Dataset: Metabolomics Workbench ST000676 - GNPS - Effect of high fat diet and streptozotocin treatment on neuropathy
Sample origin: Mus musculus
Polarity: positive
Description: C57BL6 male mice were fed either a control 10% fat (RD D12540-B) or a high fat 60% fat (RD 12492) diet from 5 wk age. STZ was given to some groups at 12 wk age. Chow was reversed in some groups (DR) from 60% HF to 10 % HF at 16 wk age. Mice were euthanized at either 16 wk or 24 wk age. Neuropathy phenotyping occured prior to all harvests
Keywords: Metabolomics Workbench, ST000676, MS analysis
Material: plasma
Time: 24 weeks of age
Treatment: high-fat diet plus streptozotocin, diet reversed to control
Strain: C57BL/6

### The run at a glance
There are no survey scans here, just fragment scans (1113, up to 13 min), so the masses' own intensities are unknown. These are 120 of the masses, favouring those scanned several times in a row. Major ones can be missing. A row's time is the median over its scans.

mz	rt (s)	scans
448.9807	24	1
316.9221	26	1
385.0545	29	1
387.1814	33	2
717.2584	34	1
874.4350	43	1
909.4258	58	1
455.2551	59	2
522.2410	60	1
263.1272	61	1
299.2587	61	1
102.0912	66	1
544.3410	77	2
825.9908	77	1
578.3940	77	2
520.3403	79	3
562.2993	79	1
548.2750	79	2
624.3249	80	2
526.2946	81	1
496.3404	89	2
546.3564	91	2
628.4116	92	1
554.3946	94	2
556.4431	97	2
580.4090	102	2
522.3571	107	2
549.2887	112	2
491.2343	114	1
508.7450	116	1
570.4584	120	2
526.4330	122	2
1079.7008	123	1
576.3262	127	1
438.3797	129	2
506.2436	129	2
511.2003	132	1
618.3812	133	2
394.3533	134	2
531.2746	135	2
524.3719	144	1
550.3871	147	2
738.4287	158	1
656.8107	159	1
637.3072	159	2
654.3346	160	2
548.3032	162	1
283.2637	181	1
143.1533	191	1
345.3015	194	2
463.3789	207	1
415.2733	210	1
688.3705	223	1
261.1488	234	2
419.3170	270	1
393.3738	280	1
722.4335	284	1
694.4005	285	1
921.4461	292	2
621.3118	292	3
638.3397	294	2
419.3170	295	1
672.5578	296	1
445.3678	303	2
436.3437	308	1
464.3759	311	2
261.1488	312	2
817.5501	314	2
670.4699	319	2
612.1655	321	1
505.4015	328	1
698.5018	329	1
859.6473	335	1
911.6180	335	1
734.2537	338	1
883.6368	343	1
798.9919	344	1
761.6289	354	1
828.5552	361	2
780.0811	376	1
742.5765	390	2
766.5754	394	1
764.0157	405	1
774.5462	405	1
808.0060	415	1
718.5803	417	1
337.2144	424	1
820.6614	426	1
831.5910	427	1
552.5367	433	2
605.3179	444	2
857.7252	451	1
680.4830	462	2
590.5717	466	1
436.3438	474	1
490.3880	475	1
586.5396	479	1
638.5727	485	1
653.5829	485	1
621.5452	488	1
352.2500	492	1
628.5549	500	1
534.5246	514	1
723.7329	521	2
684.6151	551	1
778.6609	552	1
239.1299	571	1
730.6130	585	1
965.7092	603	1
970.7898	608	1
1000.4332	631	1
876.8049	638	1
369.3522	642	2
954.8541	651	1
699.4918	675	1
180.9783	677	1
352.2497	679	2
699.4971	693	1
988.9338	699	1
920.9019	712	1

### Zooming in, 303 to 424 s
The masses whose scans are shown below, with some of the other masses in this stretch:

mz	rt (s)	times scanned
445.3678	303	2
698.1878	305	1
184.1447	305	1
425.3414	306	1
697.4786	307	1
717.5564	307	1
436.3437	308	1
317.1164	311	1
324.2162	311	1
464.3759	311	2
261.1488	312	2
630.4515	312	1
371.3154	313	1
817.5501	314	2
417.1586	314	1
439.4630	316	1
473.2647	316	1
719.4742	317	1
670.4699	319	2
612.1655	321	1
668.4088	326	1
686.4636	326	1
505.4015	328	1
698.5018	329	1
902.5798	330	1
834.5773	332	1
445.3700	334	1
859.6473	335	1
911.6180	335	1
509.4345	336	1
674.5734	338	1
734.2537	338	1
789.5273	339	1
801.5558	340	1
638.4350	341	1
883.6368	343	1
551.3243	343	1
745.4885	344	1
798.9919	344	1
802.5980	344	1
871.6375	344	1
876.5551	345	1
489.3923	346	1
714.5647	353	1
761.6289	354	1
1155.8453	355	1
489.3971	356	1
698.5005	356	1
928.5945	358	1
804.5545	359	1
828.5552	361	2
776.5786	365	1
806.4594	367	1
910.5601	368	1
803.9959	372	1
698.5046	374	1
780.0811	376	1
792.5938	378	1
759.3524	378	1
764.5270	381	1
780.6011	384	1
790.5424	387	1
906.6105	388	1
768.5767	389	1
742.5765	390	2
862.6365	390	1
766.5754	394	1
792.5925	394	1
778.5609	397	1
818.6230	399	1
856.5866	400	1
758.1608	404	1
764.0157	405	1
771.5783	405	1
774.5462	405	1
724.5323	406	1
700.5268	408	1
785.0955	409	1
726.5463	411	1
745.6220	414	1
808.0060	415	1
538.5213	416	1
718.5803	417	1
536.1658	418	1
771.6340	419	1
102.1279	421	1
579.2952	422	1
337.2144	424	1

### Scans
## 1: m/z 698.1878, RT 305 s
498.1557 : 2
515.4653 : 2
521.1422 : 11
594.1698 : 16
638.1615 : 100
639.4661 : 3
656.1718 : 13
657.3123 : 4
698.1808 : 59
Precursor loses C2H2O to 656.1718, C2H4O2 to 638.1615. Candidate ion formulas, none certain: C37H32NO13+ 0.12.

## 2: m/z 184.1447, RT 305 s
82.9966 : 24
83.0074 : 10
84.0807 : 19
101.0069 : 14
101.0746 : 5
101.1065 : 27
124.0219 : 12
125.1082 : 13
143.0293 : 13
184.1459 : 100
Ion formula probably C9H18N3O+. This spectrum alone may not be enough to confirm it.

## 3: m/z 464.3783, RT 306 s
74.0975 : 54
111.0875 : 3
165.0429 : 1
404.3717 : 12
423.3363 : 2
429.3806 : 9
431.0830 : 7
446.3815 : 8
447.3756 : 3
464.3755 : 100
Ion formula probably C28H50NO4+. A better scan would help confirm this. (p = 0.71).
Peak assignments:
74.0975: C4H12N+
464.3755: C28H50NO4+ (precursor)

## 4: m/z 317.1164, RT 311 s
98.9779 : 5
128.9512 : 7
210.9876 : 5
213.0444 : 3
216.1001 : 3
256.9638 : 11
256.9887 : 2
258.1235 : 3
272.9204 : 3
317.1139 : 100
Ion formula probably C16H22KO4+. This ion alone may not settle the call.

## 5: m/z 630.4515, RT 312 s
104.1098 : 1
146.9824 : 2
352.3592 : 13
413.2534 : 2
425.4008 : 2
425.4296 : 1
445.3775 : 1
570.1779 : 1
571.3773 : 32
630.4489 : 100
Probably LPC 24:0, C32H66NO7P, as [M+Na]+. This ion alone may not settle the call. (p = 0.74).
Peak assignments:
146.9824: C2H5NaO4P+
352.3592: C23H46NO+
571.3773: C29H57NaO7P+ loss of C3H9N
630.4489: C32H66NNaO7P+ (precursor)

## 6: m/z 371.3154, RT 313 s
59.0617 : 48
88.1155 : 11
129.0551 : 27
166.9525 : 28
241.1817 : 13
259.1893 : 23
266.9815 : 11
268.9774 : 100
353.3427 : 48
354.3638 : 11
Ion formula probably C22H43O4+. A better scan would help confirm this.

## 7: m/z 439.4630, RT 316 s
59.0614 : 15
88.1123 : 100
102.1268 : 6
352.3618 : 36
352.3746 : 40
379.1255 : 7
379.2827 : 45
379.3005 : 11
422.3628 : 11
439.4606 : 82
C28H59N2O+; most likely C28H59N2O as [M]+. No structure assigned.

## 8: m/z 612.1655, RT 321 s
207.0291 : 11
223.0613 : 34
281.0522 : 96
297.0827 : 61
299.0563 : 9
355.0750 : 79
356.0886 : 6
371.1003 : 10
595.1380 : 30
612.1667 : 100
Likely siloxane background ion. (p = 0.95)

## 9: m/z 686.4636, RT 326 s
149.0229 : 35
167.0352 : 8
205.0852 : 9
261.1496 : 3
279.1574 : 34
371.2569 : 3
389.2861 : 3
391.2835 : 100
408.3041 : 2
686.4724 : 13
Ion formula probably C40H64NO8+. This ion alone may not settle the call. (p = 0.73).
Peak assignments:
149.0229: C8H5O3+
205.0852: C12H13O3+
279.1574: C16H23O4+
391.2835: C24H39O4+

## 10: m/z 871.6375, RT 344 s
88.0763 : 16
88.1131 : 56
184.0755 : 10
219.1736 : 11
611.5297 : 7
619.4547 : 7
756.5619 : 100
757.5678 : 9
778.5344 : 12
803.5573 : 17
By mass alone: 88.1131 C5H14N+, 88.0763 C4H10NO+.

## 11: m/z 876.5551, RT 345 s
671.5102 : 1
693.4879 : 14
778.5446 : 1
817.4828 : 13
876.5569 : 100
Probably PC 42:10, C50H80NO8P, as [M+Na]+. A better scan would help confirm this. (p = 0.84).
Peak assignments:
778.5446: C46H78NNaO5P+ loss of C4H2O3
817.4828: C47H71NaO8P+ loss of C3H9N
876.5569: C50H80NNaO8P+ (precursor)

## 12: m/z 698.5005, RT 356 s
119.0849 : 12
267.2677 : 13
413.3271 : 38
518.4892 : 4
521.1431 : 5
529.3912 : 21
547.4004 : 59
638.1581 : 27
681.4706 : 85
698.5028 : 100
Ion formula probably C42H68NO7+. (p = 0.64).
Chance of each structure for C42H64O7 [M+NH4]+:
CCCCCCCCCCCCCCCCCC(=O)OCC(O)C1OC(c2ccc(C)c(C)c2)OC2COC(c3ccc(C)c(C)c3)OC21: 23%
something else: 77%
Peak assignments:
119.0849: C9H11+
267.2677: C18H35O+
413.3271: C24H45O5+
518.4892: C34H64NO2+
529.3912: C33H53O5+
547.4004: C33H55O6+
681.4706: C42H65O7+ loss of NH3
698.5028: C42H68NO7+ (precursor)

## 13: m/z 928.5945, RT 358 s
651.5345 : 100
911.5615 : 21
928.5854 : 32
Tentatively the lipid PI 40:6 (C49H83O13P, [M+NH4]+). (p = 0.58).
Peak assignments:
911.5615: C49H84O13P+ loss of NH3
928.5854: C49H87NO13P+ (precursor)

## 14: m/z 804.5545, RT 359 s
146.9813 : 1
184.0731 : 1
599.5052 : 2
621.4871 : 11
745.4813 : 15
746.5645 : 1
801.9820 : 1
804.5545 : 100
C44H80NNaO8P+; most likely C44H80NO8P as [M+Na]+. No structure assigned. (p = 0.74).
Peak assignments:
146.9813: C2H5NaO4P+
745.4813: C41H71NaO8P+ loss of C3H9N
804.5545: C44H80NNaO8P+ (precursor)

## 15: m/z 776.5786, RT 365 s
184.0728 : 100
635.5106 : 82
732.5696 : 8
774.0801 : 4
Ion formula probably C42H83NO9P+. (p = 0.74).
Peak assignments:
184.0728: C5H15NO4P+

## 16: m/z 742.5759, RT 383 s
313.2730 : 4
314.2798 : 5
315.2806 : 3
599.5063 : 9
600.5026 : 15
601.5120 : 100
Ion formula probably C42H81NO7P+. A better scan would help confirm this. (p = 0.68).
Peak assignments:
313.2730: C19H37O3+
599.5063: C39H67O4+

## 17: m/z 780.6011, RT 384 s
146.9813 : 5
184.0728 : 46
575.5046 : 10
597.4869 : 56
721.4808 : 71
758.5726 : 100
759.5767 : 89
Ion formula probably C42H84N3NaO6P+. This ion alone may not settle the call.

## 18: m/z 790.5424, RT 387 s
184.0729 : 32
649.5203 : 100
Ion formula probably C45H77NO8P+. (p = 0.83). Likely class: Glycerophospholipids.
Peak assignments:
184.0729: C5H15NO4P+
649.5203: C43H69O4+

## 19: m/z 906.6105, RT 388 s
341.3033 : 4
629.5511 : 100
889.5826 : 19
Tentatively the lipid PI 38:3 (C47H85O13P, [M+NH4]+). (p = 0.50).
Peak assignments:
629.5511: C41H73O4+
889.5826: C47H86O13P+ loss of NH3

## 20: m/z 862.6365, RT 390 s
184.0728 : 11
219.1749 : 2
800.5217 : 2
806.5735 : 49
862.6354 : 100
Ion formula probably C50H89NO8P+. (p = 0.68). Likely class: Glycerophospholipids.
Peak assignments:
184.0728: C5H15NO4P+
806.5735: C46H81NO8P+ loss of C4H8
862.6354: C50H89NO8P+ (precursor)

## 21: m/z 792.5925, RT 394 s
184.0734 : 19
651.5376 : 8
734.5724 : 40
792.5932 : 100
Ion formula probably C46H83NO7P+.

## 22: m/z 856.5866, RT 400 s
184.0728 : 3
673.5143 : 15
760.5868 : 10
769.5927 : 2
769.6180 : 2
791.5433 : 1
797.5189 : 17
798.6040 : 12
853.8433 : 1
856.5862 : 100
Ion formula probably C48H84NNaO8P+. A better scan would help confirm this.

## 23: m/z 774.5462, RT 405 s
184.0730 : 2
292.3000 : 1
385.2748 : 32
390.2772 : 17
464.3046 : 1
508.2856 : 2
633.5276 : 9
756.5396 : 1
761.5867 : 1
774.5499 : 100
The ion is best explained as C45H77NO7P+.
Peak assignments:
184.0730: C5H15NO4P+
385.2748: C25H37O3+
508.2856: C27H43NO6P+
633.5276: C43H69O3+
774.5499: C45H77NO7P+ (precursor)

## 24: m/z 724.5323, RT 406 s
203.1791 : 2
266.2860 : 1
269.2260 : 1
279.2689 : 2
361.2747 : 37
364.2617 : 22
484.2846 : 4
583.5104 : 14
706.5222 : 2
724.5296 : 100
Tentatively the lipid PE O-36:5 (C41H74NO7P, [M+H]+). (p = 0.59).
Peak assignments:
203.1791: C15H23+
279.2689: C19H35O+
361.2747: C23H37O3+
484.2846: C25H43NO6P+
583.5104: C39H67O3+
706.5222: C41H73NO6P+ loss of H2O
724.5296: C41H75NO7P+ (precursor)

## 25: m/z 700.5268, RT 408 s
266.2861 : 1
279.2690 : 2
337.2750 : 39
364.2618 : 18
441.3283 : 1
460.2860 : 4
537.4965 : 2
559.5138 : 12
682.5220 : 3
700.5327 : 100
Tentatively the lipid PE O-34:3 (C39H74NO7P, [M+H]+). (p = 0.57).
Peak assignments:
279.2690: C19H35O+
337.2750: C21H37O3+
682.5220: C39H73NO6P+ loss of H2O
700.5327: C39H75NO7P+ (precursor)

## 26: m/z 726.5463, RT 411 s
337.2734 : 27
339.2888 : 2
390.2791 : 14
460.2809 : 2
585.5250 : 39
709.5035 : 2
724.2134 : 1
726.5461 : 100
[M+H]+ of PE O-36:4, C41H76NO7P. (p = 0.99).
Peak assignments:
337.2734: C21H37O3+
339.2888: C21H39O3+
460.2809: C23H43NO6P+
585.5250: C39H69O3+
726.5461: C41H77NO7P+ (precursor)

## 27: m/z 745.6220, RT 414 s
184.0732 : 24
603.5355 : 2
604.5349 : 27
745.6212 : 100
C42H86N2O6P+; most likely C42H85N2O6P as [M+H]+. No structure assigned. (p = 0.95).
Peak assignments:
184.0732: C5H15NO4P+
745.6212: C42H86N2O6P+ (precursor)

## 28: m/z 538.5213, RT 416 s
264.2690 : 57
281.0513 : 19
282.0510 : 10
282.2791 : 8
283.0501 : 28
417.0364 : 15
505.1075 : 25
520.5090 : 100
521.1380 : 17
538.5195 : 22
Cer 18:1;O2/16:0, C34H67NO3, [M+H]+; ceramide by its class-specific fragments.
Peak assignments:
264.2690: C18H34N+
282.2791: C18H36NO+
520.5090: C34H66NO2+ loss of H2O
538.5195: C34H68NO3+ (precursor)

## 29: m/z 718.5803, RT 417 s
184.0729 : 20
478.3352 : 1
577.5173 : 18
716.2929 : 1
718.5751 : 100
C40H81NO7P+; most likely C40H80NO7P as [M+H]+. No structure assigned. (p = 0.99).
Peak assignments:
184.0729: C5H15NO4P+
577.5173: C37H69O4+
718.5751: C40H81NO7P+ (precursor)

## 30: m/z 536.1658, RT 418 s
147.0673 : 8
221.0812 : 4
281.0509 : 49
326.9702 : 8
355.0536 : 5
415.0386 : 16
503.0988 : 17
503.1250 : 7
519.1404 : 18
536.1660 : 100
Likely siloxane background ion. (p = 0.95)

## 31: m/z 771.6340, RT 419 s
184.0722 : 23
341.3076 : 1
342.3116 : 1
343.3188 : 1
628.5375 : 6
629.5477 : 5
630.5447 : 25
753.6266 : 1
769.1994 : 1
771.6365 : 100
Tentatively the lipid SM 39:2;O2 (C44H87N2O6P, [M+H]+). (p = 0.56).
Peak assignments:
184.0722: C5H15NO4P+
771.6365: C44H88N2O6P+ (precursor)

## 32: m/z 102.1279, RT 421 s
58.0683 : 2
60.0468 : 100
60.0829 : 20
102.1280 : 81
Ion formula probably C6H16N+.

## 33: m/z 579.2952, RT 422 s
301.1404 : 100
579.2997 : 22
Ion formula probably C32H44NaO8+. (p = 0.84).
Peak assignments:
301.1404: C16H22NaO4+

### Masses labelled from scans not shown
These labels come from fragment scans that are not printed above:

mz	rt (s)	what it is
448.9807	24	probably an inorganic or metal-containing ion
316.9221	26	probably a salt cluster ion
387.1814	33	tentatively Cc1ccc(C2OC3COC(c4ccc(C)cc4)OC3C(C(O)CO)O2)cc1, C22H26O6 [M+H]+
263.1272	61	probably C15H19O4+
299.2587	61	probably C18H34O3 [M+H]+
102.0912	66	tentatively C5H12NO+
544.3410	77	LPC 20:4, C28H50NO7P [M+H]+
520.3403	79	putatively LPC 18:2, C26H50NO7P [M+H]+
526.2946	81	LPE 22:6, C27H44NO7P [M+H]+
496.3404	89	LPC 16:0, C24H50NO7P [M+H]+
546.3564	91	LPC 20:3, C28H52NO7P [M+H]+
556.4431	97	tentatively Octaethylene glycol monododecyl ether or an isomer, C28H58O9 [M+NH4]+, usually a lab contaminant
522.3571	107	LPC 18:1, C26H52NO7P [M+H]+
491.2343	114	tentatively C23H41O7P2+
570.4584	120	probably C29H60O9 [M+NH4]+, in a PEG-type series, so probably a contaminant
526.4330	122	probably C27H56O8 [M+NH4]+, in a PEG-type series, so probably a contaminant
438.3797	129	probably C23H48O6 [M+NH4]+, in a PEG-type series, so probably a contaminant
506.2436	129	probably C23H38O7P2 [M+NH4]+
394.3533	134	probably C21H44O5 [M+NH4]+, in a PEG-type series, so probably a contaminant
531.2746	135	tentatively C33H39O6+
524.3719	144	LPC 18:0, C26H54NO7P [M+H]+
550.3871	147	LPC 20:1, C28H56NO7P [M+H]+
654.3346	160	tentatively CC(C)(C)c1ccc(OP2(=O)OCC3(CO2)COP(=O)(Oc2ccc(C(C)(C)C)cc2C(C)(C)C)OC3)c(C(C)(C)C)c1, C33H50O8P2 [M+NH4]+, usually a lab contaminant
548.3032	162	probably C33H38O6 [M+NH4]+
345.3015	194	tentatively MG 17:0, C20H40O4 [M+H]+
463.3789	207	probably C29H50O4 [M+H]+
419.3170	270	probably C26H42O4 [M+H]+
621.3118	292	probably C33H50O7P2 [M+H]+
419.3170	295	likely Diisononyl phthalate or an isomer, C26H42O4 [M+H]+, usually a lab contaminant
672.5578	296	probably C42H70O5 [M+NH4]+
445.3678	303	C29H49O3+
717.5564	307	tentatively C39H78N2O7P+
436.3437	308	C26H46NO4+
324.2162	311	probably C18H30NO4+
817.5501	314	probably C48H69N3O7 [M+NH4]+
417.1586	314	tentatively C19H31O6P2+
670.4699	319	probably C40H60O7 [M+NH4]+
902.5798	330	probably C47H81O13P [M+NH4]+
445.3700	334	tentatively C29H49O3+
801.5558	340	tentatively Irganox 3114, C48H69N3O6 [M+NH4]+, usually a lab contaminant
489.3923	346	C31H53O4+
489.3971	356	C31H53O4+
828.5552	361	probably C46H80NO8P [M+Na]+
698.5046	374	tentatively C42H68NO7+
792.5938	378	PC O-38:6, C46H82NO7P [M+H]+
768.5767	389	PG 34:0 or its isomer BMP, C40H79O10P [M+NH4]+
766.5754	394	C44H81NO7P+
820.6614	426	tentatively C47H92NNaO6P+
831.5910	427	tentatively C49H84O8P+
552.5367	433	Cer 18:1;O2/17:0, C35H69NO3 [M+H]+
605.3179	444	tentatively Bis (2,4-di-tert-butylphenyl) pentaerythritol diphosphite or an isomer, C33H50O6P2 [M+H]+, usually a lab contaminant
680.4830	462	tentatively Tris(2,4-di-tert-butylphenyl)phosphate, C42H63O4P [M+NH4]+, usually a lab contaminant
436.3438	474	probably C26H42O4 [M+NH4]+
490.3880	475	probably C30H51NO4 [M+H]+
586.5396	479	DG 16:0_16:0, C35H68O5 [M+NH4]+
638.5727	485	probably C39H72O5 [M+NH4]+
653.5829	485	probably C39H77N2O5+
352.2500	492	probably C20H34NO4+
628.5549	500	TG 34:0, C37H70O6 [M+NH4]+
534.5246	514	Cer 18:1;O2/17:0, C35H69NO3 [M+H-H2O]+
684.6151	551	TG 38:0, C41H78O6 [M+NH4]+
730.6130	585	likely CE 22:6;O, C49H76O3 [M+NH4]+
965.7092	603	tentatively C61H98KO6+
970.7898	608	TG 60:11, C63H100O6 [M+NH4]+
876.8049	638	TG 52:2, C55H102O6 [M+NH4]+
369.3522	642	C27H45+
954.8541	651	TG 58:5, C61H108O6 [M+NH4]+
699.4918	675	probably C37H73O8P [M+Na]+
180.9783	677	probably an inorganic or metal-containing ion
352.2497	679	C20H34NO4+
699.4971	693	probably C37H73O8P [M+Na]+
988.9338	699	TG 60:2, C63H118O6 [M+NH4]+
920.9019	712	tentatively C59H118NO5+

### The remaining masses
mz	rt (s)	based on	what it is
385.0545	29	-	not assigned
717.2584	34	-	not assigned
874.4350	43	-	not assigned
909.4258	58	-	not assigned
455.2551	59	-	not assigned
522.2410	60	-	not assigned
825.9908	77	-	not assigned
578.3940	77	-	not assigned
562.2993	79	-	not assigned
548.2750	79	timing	probably [M+Na]+ of the molecule that gives 526.2946 (LPE 22:6)
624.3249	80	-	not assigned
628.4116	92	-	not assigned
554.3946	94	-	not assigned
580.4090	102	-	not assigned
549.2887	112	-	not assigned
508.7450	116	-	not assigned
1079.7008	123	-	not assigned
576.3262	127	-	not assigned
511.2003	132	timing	probably [M+Na]+ of the molecule that gives 506.2436 (C23H38O7P2)
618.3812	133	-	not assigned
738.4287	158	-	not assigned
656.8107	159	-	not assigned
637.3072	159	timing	probably [M+H]+ of the molecule that gives 654.3346 (C33H50O8P2), usually a lab contaminant
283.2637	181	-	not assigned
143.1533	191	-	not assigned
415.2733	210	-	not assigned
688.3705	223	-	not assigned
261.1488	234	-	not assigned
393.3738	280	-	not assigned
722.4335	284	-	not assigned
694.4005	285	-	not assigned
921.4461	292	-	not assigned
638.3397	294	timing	probably [M+NH4]+ of the molecule that gives 621.3118 (C33H50O7P2)
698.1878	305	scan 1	not assigned
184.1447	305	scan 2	tentatively C9H18N3O+
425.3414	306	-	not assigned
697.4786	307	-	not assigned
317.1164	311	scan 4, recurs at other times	tentatively C16H22KO4+ (perhaps background, or a peak's tail)
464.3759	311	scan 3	tentatively C28H50NO4+
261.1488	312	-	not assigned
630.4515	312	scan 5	likely LPC 24:0, C32H66NO7P [M+Na]+
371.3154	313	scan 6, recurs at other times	tentatively C22H43O4+ (perhaps background, or a peak's tail)
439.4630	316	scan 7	probably C28H59N2O [M]+
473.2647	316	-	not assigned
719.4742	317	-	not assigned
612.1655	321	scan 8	probably a siloxane background ion
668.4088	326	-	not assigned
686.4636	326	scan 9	tentatively C40H64NO8+
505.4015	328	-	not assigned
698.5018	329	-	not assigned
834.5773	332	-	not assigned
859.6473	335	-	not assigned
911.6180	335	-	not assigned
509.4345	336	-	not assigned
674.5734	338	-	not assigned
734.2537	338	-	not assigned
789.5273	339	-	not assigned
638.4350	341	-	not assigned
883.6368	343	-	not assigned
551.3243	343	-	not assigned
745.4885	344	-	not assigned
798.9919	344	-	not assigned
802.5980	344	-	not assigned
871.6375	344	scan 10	not assigned
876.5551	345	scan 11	likely PC 42:10, C50H80NO8P [M+Na]+
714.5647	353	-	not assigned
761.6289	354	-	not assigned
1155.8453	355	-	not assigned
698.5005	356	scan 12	tentatively C42H68NO7+
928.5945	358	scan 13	tentatively PI 40:6, C49H83O13P [M+NH4]+
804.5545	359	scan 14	probably C44H80NO8P [M+Na]+
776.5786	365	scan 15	tentatively C42H83NO9P+
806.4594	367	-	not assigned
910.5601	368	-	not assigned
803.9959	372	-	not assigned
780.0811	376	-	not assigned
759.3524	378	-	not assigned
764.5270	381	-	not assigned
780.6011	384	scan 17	tentatively C42H84N3NaO6P+
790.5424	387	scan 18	tentatively C45H77NO8P+
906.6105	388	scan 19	tentatively PI 38:3, C47H85O13P [M+NH4]+
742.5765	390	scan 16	tentatively C42H81NO7P+
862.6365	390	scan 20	tentatively C50H89NO8P+
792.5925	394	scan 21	tentatively C46H83NO7P+
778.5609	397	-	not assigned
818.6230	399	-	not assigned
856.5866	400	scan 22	tentatively C48H84NNaO8P+
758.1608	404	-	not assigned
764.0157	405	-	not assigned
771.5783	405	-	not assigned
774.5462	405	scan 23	C45H77NO7P+
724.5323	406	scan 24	tentatively PE O-36:5, C41H74NO7P [M+H]+
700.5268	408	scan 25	tentatively PE O-34:3, C39H74NO7P [M+H]+
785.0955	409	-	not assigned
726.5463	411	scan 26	PE O-36:4, C41H76NO7P [M+H]+
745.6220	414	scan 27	probably C42H85N2O6P [M+H]+
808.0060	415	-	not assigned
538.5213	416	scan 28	Cer 18:1;O2/16:0, C34H67NO3 [M+H]+
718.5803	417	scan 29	probably C40H80NO7P [M+H]+
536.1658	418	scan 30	probably a siloxane background ion
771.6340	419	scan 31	tentatively SM 39:2;O2, C44H87N2O6P [M+H]+
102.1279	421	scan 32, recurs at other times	tentatively C6H16N+ (perhaps background, or a peak's tail)
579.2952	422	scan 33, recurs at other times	tentatively C32H44NaO8+ (perhaps background, or a peak's tail)
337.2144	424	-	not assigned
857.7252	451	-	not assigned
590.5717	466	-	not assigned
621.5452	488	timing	probably [M+H]+ of the molecule that gives 638.5727 (C39H72O5)
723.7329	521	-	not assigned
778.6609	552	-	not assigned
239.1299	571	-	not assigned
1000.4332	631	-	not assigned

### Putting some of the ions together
- At 81 s, 2 masses probably come from one molecule, LPE 22:6 (C27H44NO7P): 526.2946 [M+H]+ and 548.2750 [M+Na]+.
- At 129 s, 2 masses probably come from one molecule, C23H38O7P2: 506.2436 [M+NH4]+ and 511.2003 [M+Na]+.
- At 160 s, 2 masses probably come from one molecule, tentatively CC(C)(C)c1ccc(OP2(=O)OCC3(CO2)COP(=O)(Oc2ccc(C(C)(C)C)cc2C(C)(C)C)OC3)c(C(C)(C)C)c1 (C33H50O8P2), usually a lab contaminant: 654.3346 [M+NH4]+ and 637.3072 [M+H]+.
- At 292 s, 2 masses probably come from one molecule, C33H50O7P2: 621.3118 [M+H]+ and 638.3397 [M+NH4]+.
- At 485 s, 2 masses probably come from one molecule, C39H72O5: 638.5727 [M+NH4]+ and 621.5452 [M+H]+.